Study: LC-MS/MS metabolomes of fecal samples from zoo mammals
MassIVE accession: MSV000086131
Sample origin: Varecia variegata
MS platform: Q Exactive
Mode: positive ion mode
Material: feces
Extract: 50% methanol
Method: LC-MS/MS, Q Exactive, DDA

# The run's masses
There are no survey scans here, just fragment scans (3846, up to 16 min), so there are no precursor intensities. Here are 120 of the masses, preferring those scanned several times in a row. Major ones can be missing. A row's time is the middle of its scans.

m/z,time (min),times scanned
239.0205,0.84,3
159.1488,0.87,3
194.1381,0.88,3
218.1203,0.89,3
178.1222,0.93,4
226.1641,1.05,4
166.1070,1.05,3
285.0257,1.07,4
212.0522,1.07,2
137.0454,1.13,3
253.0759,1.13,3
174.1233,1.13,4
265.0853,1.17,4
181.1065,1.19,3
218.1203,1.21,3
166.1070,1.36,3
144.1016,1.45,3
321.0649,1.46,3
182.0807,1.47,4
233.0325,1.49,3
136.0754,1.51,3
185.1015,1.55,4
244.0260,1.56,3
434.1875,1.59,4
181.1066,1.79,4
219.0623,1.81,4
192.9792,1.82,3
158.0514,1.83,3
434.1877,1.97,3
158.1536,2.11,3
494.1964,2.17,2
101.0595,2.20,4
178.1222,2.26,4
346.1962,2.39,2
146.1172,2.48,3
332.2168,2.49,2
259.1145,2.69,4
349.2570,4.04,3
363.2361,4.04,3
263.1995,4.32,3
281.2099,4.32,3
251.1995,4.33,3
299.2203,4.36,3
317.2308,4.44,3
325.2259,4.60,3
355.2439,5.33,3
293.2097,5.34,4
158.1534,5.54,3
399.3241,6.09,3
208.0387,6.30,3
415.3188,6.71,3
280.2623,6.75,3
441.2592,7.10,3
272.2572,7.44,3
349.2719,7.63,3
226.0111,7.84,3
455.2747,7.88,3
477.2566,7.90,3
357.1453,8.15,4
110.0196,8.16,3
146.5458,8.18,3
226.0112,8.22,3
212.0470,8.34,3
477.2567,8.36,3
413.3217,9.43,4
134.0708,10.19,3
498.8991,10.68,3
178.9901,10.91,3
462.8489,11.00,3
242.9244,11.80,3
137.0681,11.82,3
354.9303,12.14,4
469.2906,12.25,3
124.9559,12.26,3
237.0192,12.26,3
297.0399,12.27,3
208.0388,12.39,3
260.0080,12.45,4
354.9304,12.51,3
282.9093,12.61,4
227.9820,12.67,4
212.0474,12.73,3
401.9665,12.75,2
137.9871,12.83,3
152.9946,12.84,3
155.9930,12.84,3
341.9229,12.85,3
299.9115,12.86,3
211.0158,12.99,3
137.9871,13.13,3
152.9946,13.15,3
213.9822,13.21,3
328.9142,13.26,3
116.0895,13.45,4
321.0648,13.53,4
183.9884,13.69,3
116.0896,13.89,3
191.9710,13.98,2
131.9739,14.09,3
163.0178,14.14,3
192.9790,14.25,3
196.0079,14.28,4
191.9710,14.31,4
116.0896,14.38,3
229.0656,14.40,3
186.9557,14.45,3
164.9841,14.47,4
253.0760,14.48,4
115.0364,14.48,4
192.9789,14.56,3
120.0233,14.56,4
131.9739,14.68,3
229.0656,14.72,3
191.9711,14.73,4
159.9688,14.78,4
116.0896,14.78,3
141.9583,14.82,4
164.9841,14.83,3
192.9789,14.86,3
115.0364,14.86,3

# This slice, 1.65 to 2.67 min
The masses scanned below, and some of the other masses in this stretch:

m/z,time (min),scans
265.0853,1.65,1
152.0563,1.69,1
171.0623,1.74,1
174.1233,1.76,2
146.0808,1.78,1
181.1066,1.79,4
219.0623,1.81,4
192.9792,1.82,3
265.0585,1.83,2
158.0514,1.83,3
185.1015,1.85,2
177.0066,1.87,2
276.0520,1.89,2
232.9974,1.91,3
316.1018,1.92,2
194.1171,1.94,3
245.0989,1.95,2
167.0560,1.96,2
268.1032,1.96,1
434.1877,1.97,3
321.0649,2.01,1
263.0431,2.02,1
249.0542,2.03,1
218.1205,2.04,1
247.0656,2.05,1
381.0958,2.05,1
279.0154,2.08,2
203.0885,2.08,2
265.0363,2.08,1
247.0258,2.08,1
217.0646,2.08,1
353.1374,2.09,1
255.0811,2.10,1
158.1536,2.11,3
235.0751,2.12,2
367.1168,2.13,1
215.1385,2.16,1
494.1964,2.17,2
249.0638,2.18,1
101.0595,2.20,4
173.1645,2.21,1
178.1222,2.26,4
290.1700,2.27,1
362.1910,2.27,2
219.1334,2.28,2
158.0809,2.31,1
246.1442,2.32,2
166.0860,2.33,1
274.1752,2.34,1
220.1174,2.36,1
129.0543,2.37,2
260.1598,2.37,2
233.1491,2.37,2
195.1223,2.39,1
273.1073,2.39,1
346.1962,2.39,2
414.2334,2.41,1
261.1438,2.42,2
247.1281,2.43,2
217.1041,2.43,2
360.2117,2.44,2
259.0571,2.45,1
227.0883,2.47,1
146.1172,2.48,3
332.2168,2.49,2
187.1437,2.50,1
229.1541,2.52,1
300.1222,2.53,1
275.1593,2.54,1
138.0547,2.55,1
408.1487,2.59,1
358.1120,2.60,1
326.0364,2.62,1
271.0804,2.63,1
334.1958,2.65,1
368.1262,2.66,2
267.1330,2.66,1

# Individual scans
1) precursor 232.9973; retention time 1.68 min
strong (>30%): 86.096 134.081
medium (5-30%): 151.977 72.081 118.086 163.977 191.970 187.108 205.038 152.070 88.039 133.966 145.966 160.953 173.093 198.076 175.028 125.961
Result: Reads as inorganic or metal-containing ion. This scan alone may not settle the call.

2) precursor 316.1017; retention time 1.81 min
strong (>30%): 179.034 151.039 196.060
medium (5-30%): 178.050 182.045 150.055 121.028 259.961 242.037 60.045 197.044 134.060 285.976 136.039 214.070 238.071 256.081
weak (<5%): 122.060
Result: Ion formula C13H18NO8+; adduct and structure open.
Peaks:
  256.081 C11H14NO6+
  238.071 C11H12NO5+
  214.070 C9H12NO5+
  197.044 C9H9O5+
  196.060 C9H10NO4+
  182.045 C8H8NO4+
  179.034 C9H7O4+
  178.050 C9H8NO3+
  151.039 C8H7O3+
  150.055 C8H8NO2+
  136.039 C7H6NO2+
  134.060 C8H8NO+
  122.060 C7H8NO+
  121.028 C7H5O2+
  60.045 C2H6NO+

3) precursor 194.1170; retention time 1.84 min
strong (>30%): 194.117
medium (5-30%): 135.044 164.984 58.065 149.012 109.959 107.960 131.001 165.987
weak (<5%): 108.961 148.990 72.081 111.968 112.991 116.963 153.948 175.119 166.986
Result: Ion formula probably C11H16NO2+.

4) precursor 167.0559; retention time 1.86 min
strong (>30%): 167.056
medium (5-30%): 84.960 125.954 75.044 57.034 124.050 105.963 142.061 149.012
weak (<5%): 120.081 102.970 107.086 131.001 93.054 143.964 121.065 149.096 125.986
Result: Losses from the precursor: HNCO to 124.050. Fragments with one fitting formula: 124.050 C5H6N3O+, 121.065 C8H9O+, 93.054 C3H9O3+, 75.044 C3H7O2+, 57.034 C3H5O+. No formula scored well. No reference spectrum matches.

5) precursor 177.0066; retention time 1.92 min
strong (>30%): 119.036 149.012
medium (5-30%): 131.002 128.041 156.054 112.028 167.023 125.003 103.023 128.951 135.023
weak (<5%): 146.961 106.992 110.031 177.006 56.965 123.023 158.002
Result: Reads as metal adduct ion. This scan alone may not settle the call.

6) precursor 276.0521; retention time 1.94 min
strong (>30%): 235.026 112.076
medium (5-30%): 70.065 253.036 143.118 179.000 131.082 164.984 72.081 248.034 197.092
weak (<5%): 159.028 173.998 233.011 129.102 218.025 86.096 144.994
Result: Reads as metal adduct ion.

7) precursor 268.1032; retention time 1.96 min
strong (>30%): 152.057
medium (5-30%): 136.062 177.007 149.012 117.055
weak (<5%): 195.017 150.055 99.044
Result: [M+H]+ of C10H13N5O4; a weak lead is 2'-Deoxyguanosine, N=c1nc(O)c2ncn(C3CC(O)C(CO)O3)c2[nH]1 or something close to it. Likely class: Purine nucleosides.
Peaks:
  152.057 C5H6N5O+
  136.062 C5H6N5+
  117.055 C5H9O3+
Chance of each structure for C10H13N5O4 [M+H]+:
  2'-Deoxyguanosine, N=c1nc(O)c2ncn(C3CC(O)C(CO)O3)c2[nH]1: 38%
  none of these: 62%

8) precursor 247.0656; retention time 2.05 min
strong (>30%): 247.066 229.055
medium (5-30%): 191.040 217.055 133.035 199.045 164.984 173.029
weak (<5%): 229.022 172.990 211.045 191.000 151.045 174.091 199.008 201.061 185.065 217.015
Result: Losses from the precursor: H2O to 229.055, CH2O to 217.055, 2 H2O to 211.045. No formula scored well. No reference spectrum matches.

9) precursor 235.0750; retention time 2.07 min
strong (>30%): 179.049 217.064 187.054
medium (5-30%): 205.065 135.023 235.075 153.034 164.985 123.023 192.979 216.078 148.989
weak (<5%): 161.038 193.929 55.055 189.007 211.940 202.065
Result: Reads as metal adduct ion.

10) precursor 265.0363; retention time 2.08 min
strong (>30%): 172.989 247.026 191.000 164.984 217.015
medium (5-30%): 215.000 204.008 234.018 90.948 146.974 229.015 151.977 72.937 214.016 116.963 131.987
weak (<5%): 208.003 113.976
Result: Losses from the precursor: H2O to 247.026. Ranked ion formulas (unconfirmed): C11H10N2O4P+ 0.17. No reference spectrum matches.

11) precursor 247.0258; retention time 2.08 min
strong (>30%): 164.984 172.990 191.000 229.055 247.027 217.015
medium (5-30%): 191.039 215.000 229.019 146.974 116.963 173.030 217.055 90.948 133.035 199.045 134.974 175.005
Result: Losses from the precursor: CH2O to 217.015, CH4O to 215.000. Ranked ion formulas (unconfirmed): C12H8ClN2O2+ 0.43. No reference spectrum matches.

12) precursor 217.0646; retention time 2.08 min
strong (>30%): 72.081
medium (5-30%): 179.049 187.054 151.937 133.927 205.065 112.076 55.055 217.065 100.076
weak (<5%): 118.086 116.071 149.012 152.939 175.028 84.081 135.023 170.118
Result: Losses from the precursor: CH2O to 187.054. Fragments with one fitting formula: 112.076 C6H10NO+, 100.076 C5H10NO+, 72.081 C4H10N+, 55.055 C4H7+. No formula scored well. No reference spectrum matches.

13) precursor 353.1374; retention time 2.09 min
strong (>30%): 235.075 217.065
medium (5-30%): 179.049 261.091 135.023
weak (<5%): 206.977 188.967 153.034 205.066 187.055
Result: The ion is best explained as C21H21O5+.
Peaks:
  261.091 C18H13O2+
  235.075 C16H11O2+
  217.065 C16H9O+
  179.049 C13H7O+

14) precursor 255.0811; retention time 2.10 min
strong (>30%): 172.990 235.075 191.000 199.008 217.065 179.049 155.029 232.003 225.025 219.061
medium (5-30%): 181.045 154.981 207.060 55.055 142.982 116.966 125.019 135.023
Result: Losses from the precursor: HF to 235.075, 2 H2O to 219.061. Fragments with one fitting formula: 55.055 C4H7+. No formula scored well. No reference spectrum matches.

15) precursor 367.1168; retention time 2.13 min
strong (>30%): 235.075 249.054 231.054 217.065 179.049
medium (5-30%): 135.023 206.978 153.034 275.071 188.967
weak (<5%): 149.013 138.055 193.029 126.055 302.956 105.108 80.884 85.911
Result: Losses from the precursor: C5H8O4 to 235.075. Ranked ion formulas (unconfirmed): C19H21ClN2NaO2+ 0.10. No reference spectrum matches.

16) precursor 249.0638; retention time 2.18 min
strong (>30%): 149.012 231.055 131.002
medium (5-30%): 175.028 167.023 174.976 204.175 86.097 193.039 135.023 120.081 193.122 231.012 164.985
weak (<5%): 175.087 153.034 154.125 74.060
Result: Losses from the precursor: H2O to 231.055. Fragments with one fitting formula: 86.097 C5H12N+. Ranked ion formulas (unconfirmed): C11H15NaO3P+ 0.13. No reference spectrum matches.

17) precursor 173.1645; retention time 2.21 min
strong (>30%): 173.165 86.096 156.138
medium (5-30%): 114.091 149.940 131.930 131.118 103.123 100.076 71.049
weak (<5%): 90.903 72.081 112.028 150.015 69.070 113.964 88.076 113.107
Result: Ion C9H21N2O+, likely [M+H]+ of C9H20N2O; structure open. Likely class: Carboximidic acids and derivatives.
Peaks:
  173.165 C9H21N2O+ (precursor)
  156.138 C9H18NO+
  131.118 C6H15N2O+
  114.091 C6H12NO+
  103.123 C5H15N2+
  100.076 C5H10NO+
  86.096 C5H12N+
  71.049 C4H7O+
Chance of each structure for C9H20N2O [M+H]+:
  N-(5-aminopentyl)butanamide, CCCC(=O)NCCCCCN (in silico): 10%
  N-(5-aminopentyl)-2-methylpropanamide, CC(C)C(=O)NCCCCCN: 9%
  none of these: 81%

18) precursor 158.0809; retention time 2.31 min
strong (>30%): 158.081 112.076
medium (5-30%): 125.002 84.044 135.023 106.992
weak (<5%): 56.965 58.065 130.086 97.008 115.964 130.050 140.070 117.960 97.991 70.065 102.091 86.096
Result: Ion formula C7H12NO3+; adduct and structure open. Likely class: Carboxylic acids and derivatives.
Peaks:
  158.081 C7H12NO3+ (precursor)
  130.086 C6H12NO2+
  112.076 C6H10NO+
  84.044 C4H6NO+
  58.065 C3H8N+
Chance of each structure:
  2-(ethylamino)pentanedioic acid, CCNC(CCC(=O)O)C(=O)O as [M+H-H2O]+: 10%
  1-ethyl-5-oxopyrrolidine-2-carboxylic acid, CCN1C(=O)CCC1C(=O)O as [M+H]+: 6%
  none of these: 84%

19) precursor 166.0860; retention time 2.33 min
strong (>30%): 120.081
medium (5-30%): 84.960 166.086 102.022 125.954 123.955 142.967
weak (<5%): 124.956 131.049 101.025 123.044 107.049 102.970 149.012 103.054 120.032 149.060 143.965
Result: Ion C9H12NO2+, likely [M+H]+ of C9H11NO2; structure open.
Peaks:
  166.086 C9H12NO2+ (precursor)
  120.081 C8H10N+

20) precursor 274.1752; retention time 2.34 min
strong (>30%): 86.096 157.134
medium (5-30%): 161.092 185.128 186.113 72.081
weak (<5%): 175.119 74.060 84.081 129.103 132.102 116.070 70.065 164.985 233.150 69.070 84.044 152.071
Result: Ion C12H24N3O4+, likely [M+H]+ of C12H23N3O4; structure open.
Peaks:
  186.113 C9H16NO3+
  185.128 C9H17N2O2+
  161.092 C6H13N2O3+
  157.134 C8H17N2O+
  86.096 C5H12N+
  72.081 C4H10N+
Chance of each structure for C12H23N3O4 [M+H]+:
  Ile-Ala-Ala, CCC(C)C(N)C(=O)NC(C)C(=O)NC(C)C(=O)O: 15%
  Leu-Ala-Ala, CC(C)CC(N)C(=O)NC(C)C(=O)NC(C)C(=O)O: 11%
  none of these: 74%

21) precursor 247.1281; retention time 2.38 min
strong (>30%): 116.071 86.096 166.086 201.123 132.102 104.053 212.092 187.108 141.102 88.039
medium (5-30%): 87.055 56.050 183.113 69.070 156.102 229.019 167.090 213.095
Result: Ion formula C10H19N2O5+; adduct and structure open. Likely class: Carboxylic acids and derivatives.
Peaks:
  212.092 C10H14NO4+
  201.123 C9H17N2O3+
  187.108 C8H15N2O3+
  183.113 C9H15N2O2+
  166.086 C9H12NO2+
  156.102 C8H14NO2+
  141.102 C7H13N2O+
  132.102 C6H14NO2+
  116.071 C5H10NO2+
  88.039 C3H6NO2+
  87.055 C3H7N2O+
  86.096 C5H12N+
  69.070 C5H9+
  56.050 C3H6N+

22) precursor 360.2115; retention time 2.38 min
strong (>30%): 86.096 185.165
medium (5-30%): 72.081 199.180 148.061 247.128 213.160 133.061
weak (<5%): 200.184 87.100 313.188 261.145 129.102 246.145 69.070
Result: Level 3: related to the [M+H]+ ion of Leucylvaline, CC(C)CC(N)C(=O)NC(C(=O)O)C(C)C, with +C5H7NO3 (+129.0426 Da). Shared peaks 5, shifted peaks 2. Ion C16H30N3O6+, neutral C16H29N3O6. The link is tentative.
Peaks:
  261.145 C11H21N2O5+
  247.128 C10H19N2O5+
  185.165 C10H21N2O+
  86.096 C5H12N+
  72.081 C4H10N+
  69.070 C5H9+

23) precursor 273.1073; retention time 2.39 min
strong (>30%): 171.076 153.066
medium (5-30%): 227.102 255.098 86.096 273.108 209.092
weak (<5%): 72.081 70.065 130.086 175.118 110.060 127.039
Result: Ion C11H17N2O6+, likely [M+H]+ of C11H16N2O6; structure open.
Peaks:
  273.108 C11H17N2O6+ (precursor)
  255.098 C11H15N2O5+
  227.102 C10H15N2O4+
  209.092 C10H13N2O3+
  171.076 C7H11N2O3+
  153.066 C7H9N2O2+
  86.096 C5H12N+

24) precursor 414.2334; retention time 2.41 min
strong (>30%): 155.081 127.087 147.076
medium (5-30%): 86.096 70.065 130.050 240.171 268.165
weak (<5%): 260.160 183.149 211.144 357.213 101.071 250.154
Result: Ion C18H32N5O6+, likely [M+H]+ of C18H31N5O6; structure open. Likely class: Polypeptides.
Peaks:
  268.165 C13H22N3O3+
  240.171 C12H22N3O2+
  155.081 C7H11N2O2+
  147.076 C5H11N2O3+
  130.050 C5H8NO3+
  127.087 C6H11N2O+
  86.096 C5H12N+
  70.065 C4H8N+
Chance of each structure for C18H31N5O6 [M+H]+:
  CC(C)CC(NC(=O)C1CCCN1C(=O)CN)C(=O)NC(CCC(N)=O)C(=O)O (in silico): 13%
  CCC(C)C(NC(=O)C1CCCN1C(=O)CN)C(=O)NC(CCC(N)=O)C(=O)O (in silico): 4%
  none of these: 83%

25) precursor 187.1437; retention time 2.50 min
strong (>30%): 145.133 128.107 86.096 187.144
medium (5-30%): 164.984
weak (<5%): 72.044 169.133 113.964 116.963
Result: Neutral formula C9H18N2O2 ([M+H]+); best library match N-(5-acetamidopentyl)acetamide, SMILES CC(=O)NCCCCCNC(C)=O. A positional isomer or stereoisomer could give the same spectrum.
Peaks:
  187.144 C9H19N2O2+ (precursor)
  169.133 C9H17N2O+
  145.133 C7H17N2O+
  128.107 C7H14NO+ (piece *CCCCCNC(C)=O)
  86.096 C5H12N+
  72.044 C3H6NO+

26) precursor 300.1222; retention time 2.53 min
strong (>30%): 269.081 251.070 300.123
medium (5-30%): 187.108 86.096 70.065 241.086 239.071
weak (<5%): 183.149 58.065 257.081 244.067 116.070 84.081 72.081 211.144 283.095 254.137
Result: Ion C17H18NO4+, likely [M+H]+ of C17H17NO4; structure open.
Peaks:
  300.123 C17H18NO4+ (precursor)
  269.081 C16H13O4+
  257.081 C15H13O4+
  251.070 C16H11O3+
  241.086 C15H13O3+
  239.071 C15H11O3+
  86.096 C5H12N+
  70.065 C4H8N+
  58.065 C3H8N+
Chance of each structure for C17H17NO4 [M+H]+:
  CN1CCc2cc(O)c(O)c3c2C1Cc1cc(O)c(O)cc1-3: 27%
  CN1CCc2cc(O)c(O)c3c2C1Cc1ccc(O)c(O)c1-3 (in silico): 6%
  none of these: 67%

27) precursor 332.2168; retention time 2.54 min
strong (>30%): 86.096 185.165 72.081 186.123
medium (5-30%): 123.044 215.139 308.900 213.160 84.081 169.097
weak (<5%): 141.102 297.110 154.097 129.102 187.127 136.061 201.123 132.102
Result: Ion C15H30N3O5+, likely [M+H]+ of C15H29N3O5; structure open.
Peaks:
  215.139 C10H19N2O3+
  213.160 C11H21N2O2+
  186.123 C8H16N3O2+
  185.165 C10H21N2O+
  169.097 C8H13N2O2+
  154.097 C7H12N3O+
  141.102 C7H13N2O+
  123.044 C7H7O2+
  86.096 C5H12N+
  84.081 C5H10N+
  72.081 C4H10N+
Chance of each structure for C15H29N3O5 [M+H]+:
  Leu-Val-Thr, CC(C)CC(N)C(=O)NC(C(=O)NC(C(=O)O)C(C)O)C(C)C: 8%
  Ile-Val-Thr, CCC(C)C(N)C(=O)NC(C(=O)NC(C(=O)O)C(C)O)C(C)C: 3%
  none of these: 89%

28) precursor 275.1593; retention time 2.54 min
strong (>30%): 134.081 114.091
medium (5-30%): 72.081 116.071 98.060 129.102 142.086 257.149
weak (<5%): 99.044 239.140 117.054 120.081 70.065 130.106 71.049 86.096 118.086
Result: Ion C12H23N2O5+, likely [M+H]+ of C12H22N2O5; structure open. Likely class: Carboxylic acids and derivatives.
Peaks:
  257.149 C12H21N2O4+
  239.140 C12H19N2O3+
  142.086 C7H12NO2+
  134.081 C5H12NO3+
  129.102 C6H13N2O+
  116.071 C5H10NO2+
  114.091 C6H12NO+
  99.044 C5H7O2+
  98.060 C5H8NO+
  72.081 C4H10N+
Chance of each structure for C12H22N2O5 [M+H]+:
  CC(=O)NC(C(=O)NCC(C)(O)CC(=O)O)C(C)C: 49%
  none of these: 51%

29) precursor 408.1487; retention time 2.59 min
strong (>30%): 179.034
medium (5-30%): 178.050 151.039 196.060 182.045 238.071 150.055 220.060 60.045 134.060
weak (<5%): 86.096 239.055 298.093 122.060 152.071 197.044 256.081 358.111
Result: Ion formula C16H26NO11+; adduct and structure open. Likely class: Organooxygen compounds.
Peaks:
  220.060 C11H10NO4+
  196.060 C9H10NO4+
  182.045 C8H8NO4+
  179.034 C9H7O4+
  178.050 C9H8NO3+
  151.039 C8H7O3+
  150.055 C8H8NO2+
  134.060 C8H8NO+
  86.096 C5H12N+
  60.045 C2H6NO+

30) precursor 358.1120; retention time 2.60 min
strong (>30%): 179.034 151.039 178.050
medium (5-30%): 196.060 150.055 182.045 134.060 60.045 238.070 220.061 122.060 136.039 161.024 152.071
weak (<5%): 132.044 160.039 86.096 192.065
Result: Ion formula C15H20NO9+; adduct and structure open. Likely class: Carboxylic acids and derivatives.
Peaks:
  238.070 C11H12NO5+
  220.061 C11H10NO4+
  196.060 C9H10NO4+
  192.065 C10H10NO3+
  182.045 C8H8NO4+
  179.034 C9H7O4+
  178.050 C9H8NO3+
  161.024 C9H5O3+
  160.039 C9H6NO2+
  152.071 C8H10NO2+
  151.039 C8H7O3+
  150.055 C8H8NO2+
  136.039 C7H6NO2+
  134.060 C8H8NO+
  132.044 C8H6NO+
  122.060 C7H8NO+
  86.096 C5H12N+
  60.045 C2H6NO+

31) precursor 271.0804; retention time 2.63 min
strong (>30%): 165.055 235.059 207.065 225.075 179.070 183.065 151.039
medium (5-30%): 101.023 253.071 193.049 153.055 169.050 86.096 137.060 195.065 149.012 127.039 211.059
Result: Best formula C12H14O7 as [M+H]+; not identified further.
Peaks:
  253.071 C12H13O6+
  235.059 C12H11O5+
  225.075 C11H13O5+
  211.059 C10H11O5+
  207.065 C11H11O4+
  195.065 C10H11O4+
  193.049 C10H9O4+
  183.065 C9H11O4+
  179.070 C10H11O3+
  169.050 C8H9O4+
  165.055 C9H9O3+
  153.055 C8H9O3+
  151.039 C8H7O3+
  137.060 C8H9O2+
  127.039 C6H7O3+
  101.023 C4H5O3+

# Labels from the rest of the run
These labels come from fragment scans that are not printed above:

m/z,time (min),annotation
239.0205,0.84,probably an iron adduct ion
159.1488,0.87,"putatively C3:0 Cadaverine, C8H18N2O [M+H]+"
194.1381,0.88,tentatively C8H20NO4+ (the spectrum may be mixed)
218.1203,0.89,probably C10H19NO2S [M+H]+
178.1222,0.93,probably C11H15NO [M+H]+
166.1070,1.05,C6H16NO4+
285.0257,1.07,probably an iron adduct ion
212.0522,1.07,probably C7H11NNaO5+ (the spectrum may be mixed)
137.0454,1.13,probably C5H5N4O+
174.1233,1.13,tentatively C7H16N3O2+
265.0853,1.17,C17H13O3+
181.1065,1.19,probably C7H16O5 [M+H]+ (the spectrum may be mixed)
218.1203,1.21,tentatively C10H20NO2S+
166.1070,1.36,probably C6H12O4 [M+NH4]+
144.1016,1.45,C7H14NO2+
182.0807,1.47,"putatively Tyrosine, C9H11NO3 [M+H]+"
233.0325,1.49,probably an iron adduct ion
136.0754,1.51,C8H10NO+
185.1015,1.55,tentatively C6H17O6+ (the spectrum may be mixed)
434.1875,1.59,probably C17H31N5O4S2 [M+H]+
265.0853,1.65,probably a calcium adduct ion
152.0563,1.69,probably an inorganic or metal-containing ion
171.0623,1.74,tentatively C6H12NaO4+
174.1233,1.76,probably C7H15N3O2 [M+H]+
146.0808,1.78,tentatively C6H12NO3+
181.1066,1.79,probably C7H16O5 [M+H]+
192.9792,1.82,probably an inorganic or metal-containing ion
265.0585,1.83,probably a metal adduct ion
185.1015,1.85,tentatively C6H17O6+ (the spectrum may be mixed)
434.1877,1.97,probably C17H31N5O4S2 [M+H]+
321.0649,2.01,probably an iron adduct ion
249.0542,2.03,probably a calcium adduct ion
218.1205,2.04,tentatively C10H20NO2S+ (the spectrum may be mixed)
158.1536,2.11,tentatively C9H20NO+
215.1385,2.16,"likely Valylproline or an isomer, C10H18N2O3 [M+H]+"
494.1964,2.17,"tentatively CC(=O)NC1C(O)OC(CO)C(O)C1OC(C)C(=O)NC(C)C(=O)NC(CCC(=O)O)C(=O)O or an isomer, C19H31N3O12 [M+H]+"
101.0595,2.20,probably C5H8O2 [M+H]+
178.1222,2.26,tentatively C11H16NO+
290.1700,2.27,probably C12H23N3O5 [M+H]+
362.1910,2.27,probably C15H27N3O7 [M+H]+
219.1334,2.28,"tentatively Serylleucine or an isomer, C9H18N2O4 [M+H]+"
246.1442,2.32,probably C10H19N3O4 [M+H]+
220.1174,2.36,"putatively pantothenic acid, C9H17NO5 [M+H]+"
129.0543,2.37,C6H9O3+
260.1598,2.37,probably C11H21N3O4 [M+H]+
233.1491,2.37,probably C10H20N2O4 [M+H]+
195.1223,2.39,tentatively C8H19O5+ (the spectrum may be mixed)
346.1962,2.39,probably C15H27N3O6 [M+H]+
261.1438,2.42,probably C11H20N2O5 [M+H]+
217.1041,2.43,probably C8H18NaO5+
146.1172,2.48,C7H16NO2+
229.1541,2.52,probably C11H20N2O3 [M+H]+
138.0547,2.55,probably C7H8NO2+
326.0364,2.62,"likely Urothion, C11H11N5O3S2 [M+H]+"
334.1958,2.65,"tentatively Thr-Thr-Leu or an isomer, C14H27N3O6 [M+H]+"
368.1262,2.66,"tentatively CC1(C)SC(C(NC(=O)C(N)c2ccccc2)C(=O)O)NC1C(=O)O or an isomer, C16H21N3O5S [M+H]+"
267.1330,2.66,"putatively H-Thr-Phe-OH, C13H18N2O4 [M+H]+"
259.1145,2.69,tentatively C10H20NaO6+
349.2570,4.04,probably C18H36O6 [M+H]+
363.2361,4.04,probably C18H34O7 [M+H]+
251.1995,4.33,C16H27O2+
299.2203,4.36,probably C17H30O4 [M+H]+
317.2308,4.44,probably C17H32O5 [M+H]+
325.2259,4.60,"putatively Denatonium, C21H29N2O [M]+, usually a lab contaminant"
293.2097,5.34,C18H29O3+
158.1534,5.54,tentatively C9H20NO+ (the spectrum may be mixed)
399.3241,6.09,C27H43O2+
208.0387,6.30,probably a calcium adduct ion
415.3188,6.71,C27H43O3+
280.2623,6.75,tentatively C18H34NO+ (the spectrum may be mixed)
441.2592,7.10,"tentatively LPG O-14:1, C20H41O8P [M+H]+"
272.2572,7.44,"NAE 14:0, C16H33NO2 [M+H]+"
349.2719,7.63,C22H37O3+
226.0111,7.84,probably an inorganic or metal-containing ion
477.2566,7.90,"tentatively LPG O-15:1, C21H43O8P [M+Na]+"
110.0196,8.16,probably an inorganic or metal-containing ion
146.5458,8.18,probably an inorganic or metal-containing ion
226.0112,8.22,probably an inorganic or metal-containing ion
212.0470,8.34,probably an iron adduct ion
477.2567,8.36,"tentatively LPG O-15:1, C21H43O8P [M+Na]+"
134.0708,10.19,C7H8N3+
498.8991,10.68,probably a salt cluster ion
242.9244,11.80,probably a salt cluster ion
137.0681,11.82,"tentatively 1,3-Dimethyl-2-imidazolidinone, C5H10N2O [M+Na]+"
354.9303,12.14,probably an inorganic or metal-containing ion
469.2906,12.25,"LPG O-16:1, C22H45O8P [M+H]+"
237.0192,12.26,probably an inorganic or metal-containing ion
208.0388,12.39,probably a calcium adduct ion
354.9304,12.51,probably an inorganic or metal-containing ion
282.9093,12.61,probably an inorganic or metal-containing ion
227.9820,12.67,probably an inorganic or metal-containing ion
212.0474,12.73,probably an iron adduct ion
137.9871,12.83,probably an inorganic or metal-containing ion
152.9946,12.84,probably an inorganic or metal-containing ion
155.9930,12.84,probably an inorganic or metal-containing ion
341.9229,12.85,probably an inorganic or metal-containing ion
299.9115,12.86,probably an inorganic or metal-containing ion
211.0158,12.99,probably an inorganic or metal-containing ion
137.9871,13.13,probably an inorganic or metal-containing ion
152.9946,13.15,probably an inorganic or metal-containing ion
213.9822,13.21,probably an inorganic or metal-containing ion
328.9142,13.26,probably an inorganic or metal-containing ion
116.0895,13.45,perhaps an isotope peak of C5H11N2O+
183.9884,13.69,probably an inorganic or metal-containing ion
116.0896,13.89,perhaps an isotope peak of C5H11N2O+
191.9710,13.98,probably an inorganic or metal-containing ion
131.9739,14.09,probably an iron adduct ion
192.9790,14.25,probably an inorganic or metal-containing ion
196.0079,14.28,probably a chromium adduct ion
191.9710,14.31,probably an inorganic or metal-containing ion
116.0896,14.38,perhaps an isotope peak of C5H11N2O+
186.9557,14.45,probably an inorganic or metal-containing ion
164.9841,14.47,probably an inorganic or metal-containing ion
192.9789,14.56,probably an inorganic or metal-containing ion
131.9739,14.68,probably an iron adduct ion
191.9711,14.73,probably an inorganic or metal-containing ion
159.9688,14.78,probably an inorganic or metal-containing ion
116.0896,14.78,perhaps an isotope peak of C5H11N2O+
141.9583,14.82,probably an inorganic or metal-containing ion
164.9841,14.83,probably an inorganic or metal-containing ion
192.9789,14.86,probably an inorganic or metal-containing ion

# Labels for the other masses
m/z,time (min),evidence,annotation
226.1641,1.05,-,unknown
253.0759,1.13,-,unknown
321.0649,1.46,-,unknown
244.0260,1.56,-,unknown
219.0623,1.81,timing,probably [M+K]+ of the molecule that gives 181.1066 (C7H16O5)
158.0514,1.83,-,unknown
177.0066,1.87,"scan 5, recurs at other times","probably a metal adduct ion (perhaps background, or a peak's tail)"
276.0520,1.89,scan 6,probably a metal adduct ion
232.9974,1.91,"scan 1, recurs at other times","probably an inorganic or metal-containing ion (perhaps background, or a peak's tail)"
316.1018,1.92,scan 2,C13H18NO8+
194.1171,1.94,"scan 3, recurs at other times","tentatively C11H16NO2+ (perhaps background, or a peak's tail)"
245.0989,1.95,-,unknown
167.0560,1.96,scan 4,unknown
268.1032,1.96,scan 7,"tentatively 2'-Deoxyguanosine or an isomer, C10H13N5O4 [M+H]+"
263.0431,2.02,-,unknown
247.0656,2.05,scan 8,unknown
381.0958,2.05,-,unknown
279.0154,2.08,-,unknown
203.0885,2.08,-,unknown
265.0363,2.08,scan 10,unknown
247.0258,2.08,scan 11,unknown
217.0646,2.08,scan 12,unknown
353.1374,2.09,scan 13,C21H21O5+
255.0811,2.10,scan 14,unknown
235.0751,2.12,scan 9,probably a metal adduct ion
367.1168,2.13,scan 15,unknown
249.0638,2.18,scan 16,unknown
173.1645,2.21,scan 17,probably C9H20N2O [M+H]+
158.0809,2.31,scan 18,C7H12NO3+
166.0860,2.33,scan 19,probably C9H11NO2 [M+H]+
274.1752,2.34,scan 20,probably C12H23N3O4 [M+H]+
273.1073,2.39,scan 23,probably C11H16N2O6 [M+H]+
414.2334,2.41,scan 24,probably C18H31N5O6 [M+H]+
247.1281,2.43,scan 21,C10H19N2O5+
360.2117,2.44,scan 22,probably C16H29N3O6 [M+H]+
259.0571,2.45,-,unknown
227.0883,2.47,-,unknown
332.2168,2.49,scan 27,probably C15H29N3O5 [M+H]+
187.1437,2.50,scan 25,"putatively N-(5-acetamidopentyl)acetamide, C9H18N2O2 [M+H]+"
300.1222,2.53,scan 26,probably C17H17NO4 [M+H]+
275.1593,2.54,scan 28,probably C12H22N2O5 [M+H]+
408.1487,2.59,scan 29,C16H26NO11+
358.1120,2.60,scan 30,C15H20NO9+
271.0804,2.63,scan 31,probably C12H14O7 [M+H]+
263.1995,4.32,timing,probably [M+H-2H2O]+ of the molecule that gives 299.2203 (C17H30O4)
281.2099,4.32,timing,probably [M+H-H2O]+ of the molecule that gives 299.2203 (C17H30O4)
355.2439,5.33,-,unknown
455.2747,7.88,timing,probably [M+H]+ of the molecule that gives 477.2566 (tentatively LPG O-15:1)
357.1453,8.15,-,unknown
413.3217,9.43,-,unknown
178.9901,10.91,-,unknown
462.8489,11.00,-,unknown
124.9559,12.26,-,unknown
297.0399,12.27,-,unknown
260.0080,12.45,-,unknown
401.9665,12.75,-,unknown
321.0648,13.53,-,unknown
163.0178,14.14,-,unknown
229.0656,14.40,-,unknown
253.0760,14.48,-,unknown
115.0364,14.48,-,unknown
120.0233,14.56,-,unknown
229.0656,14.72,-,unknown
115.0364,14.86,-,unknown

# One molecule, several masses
- At 1.79 min, 2 masses probably come from one molecule, C7H16O5: 181.1066 [M+H]+ and 219.0623 [M+K]+.
- At 4.36 min, 3 masses probably come from one molecule, C17H30O4: 299.2203 [M+H]+, 281.2099 [M+H-H2O]+ and 263.1995 [M+H-2H2O]+.
- At 7.90 min, 2 masses probably come from one molecule, tentatively LPG O-15:1 (C21H43O8P): 477.2566 [M+Na]+ and 455.2747 [M+H]+.